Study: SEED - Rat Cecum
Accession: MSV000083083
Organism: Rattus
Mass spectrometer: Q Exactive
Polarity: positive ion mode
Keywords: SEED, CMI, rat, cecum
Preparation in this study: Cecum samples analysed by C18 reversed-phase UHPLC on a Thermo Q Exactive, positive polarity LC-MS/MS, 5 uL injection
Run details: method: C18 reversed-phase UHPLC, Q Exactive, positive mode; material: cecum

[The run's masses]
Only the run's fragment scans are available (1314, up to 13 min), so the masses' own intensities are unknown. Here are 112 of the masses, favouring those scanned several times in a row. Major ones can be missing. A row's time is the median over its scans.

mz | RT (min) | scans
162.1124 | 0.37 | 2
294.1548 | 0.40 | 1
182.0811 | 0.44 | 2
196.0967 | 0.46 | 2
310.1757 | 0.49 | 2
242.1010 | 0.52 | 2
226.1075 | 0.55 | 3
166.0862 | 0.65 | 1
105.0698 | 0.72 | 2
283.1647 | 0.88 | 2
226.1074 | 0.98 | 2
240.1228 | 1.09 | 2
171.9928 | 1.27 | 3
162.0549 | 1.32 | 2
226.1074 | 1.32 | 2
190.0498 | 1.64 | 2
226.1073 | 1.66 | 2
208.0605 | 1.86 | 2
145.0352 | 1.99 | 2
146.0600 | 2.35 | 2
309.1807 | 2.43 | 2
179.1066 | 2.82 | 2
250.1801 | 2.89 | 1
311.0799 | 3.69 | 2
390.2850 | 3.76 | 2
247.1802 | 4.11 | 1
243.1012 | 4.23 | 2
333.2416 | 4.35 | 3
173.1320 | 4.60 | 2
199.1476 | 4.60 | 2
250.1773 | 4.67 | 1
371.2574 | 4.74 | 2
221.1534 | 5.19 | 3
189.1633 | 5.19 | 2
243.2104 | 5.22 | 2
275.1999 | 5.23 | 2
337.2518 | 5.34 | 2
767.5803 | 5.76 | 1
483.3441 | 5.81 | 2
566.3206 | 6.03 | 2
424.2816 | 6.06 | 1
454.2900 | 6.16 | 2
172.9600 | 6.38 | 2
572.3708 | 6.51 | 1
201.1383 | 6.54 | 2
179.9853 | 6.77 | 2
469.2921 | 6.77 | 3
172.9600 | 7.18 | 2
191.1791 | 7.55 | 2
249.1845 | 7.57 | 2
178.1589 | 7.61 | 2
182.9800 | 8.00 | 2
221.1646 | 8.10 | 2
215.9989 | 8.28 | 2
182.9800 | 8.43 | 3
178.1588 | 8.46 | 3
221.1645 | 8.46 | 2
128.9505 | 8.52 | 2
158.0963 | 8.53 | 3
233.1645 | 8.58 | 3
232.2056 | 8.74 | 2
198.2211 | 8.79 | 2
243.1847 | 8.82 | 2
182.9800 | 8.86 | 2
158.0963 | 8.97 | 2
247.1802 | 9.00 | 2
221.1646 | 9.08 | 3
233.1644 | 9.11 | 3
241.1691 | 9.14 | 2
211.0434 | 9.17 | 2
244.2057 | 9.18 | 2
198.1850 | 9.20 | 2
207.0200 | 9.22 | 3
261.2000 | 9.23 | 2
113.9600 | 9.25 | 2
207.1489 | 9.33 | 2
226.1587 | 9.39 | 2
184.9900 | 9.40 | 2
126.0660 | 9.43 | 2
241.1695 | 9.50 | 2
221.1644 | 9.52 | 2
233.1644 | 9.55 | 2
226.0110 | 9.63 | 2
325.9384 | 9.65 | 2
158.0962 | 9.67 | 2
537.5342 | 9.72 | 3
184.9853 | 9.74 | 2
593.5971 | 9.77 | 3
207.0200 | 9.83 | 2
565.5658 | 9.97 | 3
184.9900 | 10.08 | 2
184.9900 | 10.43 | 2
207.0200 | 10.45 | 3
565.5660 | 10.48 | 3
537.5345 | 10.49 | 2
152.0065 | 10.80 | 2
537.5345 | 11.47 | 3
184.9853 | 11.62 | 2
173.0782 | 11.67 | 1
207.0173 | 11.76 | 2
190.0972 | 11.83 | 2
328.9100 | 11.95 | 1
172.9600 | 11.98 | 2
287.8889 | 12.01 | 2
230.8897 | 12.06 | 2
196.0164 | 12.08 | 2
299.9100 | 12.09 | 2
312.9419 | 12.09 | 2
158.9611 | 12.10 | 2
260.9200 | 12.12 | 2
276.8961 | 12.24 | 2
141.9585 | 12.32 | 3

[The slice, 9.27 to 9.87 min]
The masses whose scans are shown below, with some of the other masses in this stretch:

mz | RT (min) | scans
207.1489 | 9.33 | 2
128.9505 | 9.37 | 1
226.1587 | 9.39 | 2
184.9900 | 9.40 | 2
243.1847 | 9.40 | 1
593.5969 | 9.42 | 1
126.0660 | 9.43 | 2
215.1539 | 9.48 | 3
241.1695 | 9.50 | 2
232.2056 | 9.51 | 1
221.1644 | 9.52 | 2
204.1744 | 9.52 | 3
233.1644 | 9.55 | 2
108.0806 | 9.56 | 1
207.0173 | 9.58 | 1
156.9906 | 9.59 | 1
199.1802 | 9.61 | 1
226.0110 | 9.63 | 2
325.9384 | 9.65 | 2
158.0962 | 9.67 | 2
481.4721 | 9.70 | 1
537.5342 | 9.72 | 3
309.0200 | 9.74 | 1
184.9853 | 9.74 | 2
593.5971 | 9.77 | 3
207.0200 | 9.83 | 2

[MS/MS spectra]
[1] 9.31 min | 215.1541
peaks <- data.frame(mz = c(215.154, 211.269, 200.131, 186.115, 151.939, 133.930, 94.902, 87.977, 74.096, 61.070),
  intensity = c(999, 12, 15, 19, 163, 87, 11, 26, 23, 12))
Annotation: Likely inorganic or metal-containing ion.

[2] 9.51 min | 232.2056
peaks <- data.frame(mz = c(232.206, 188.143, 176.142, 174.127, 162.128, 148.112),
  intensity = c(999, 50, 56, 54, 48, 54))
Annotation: Likely formula C16H25N ([M+H]+, ion C16H26N+).
Possible structures for C16H25N [M+H]+ (probability):
N-[2,6-di(propan-2-yl)phenyl]-2-methylpropan-1-imine, CC(C)C=Nc1c(C(C)C)cccc1C(C)C 0.12
CC1=CCCC(C)(C)C1CCC(C)=C(C)C#N 0.05
something else 0.83
Assigned peaks:
148.112 = C10H14N+ (loss of C6H12)
162.128 = C11H16N+ (loss of C5H10)
174.127 = C12H16N+ (loss of C4H10)
176.142 = C12H18N+ (loss of C4H8)
188.143 = C13H18N+ (loss of C3H8)
232.206 = C16H26N+ (precursor)

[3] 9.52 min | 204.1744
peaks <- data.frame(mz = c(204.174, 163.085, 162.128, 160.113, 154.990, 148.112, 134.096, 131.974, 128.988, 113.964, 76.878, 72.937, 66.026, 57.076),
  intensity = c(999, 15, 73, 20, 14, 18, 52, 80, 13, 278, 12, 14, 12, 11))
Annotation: Tentative composition C14H22N+. A better scan would help confirm this.

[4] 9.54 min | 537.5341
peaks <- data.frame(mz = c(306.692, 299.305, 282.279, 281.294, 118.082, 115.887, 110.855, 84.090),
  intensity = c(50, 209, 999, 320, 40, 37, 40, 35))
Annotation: Likely N-[2-(hexadecanoylamino)ethyl]hexadecanamide, CCCCCCCCCCCCCCCC(=O)NCCNC(=O)CCCCCCCCCCCCCCC or a close isomer (C34H68N2O2, [M+H]+).
Assigned peaks:
281.294 = C18H37N2+
282.279 = C18H36NO+
299.305 = C18H39N2O+

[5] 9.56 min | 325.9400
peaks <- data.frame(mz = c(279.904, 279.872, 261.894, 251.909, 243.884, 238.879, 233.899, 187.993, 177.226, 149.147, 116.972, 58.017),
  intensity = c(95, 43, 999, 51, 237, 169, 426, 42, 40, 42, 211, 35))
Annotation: Likely inorganic or metal-containing ion.

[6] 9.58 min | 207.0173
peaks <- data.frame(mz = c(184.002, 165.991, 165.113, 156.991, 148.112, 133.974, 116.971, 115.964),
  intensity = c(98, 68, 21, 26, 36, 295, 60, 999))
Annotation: Likely inorganic or metal-containing ion.

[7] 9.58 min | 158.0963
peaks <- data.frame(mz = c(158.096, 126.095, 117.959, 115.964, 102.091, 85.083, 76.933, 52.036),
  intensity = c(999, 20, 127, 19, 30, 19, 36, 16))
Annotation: Likely inorganic or metal-containing ion. A better scan would help confirm this.

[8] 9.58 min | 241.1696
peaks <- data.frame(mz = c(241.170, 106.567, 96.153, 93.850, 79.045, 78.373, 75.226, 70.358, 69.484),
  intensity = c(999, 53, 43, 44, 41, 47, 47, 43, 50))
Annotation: Tentative composition C16H21N2+. A better scan would help confirm this.

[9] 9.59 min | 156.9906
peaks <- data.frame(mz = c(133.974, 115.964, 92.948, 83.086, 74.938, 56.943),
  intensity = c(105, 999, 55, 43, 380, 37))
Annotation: Likely inorganic or metal-containing ion.

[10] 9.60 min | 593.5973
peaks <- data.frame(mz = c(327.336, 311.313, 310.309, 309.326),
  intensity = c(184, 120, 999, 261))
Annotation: Likely CCCCCCCCCCCCCCCCCC(=O)NCCNC(=O)CCCCCCCCCCCCCCCCC or a close isomer (C38H76N2O2, [M+H]+).
Assigned peaks:
309.326 = C20H41N2+
310.309 = C20H40NO+
327.336 = C20H43N2O+

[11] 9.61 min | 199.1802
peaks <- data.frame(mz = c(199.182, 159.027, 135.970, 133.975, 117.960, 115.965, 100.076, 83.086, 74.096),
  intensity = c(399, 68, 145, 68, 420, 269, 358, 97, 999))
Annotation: Likely formula C11H22N2O ([M+H]+, ion C11H23N2O+).
Possible structures for C11H22N2O [M+H]+ (probability):
3-cyclohexyl-1,1-diethylurea, CCN(CC)C(=O)NC1CCCCC1 0.49
something else 0.51
Assigned peaks:
74.096 = C4H12N+
83.086 = C6H11+
100.076 = C5H10NO+ (loss of C6H13N)
199.182 = C11H23N2O+ (precursor)

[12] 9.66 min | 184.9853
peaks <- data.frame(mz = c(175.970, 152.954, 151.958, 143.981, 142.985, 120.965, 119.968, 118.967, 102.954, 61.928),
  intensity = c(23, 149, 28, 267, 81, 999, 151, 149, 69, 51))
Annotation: Likely inorganic or metal-containing ion.

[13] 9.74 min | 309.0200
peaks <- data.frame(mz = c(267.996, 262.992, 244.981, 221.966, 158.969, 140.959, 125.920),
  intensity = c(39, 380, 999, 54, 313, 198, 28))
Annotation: Likely inorganic or metal-containing ion.

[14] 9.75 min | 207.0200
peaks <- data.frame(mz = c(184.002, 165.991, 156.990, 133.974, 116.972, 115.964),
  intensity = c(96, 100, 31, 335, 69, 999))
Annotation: Likely inorganic or metal-containing ion. A better scan would help confirm this.

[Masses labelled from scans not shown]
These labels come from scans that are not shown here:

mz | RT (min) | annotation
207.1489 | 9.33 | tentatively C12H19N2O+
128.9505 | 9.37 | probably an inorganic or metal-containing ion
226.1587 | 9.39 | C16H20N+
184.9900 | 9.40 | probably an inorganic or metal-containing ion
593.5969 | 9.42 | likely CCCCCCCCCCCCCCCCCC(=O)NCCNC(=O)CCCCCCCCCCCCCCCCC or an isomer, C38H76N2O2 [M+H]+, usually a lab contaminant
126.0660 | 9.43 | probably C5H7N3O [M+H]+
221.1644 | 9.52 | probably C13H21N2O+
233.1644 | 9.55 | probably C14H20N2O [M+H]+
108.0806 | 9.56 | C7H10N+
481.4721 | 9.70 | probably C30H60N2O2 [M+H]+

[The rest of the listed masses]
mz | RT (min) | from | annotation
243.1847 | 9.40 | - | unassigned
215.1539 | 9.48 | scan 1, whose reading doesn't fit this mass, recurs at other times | unassigned (perhaps background, or a peak's tail)
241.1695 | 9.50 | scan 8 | tentatively C16H21N2+
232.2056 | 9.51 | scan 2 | probably C16H25N [M+H]+
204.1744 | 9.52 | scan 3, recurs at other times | tentatively C14H22N+ (perhaps background, or a peak's tail)
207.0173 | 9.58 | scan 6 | probably an inorganic or metal-containing ion
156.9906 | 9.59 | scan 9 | probably an inorganic or metal-containing ion
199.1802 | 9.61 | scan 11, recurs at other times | probably C11H22N2O [M+H]+ (perhaps background, or a peak's tail)
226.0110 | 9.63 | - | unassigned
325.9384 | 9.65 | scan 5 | probably an inorganic or metal-containing ion
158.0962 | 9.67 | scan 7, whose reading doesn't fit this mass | unassigned
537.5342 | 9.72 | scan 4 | likely N-[2-(hexadecanoylamino)ethyl]hexadecanamide or an isomer, C34H68N2O2 [M+H]+, usually a lab contaminant
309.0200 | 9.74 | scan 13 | probably an inorganic or metal-containing ion
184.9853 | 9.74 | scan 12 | probably an inorganic or metal-containing ion
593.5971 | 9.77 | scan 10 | likely CCCCCCCCCCCCCCCCCC(=O)NCCNC(=O)CCCCCCCCCCCCCCCCC or an isomer, C38H76N2O2 [M+H]+, usually a lab contaminant
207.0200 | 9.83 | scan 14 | probably an inorganic or metal-containing ion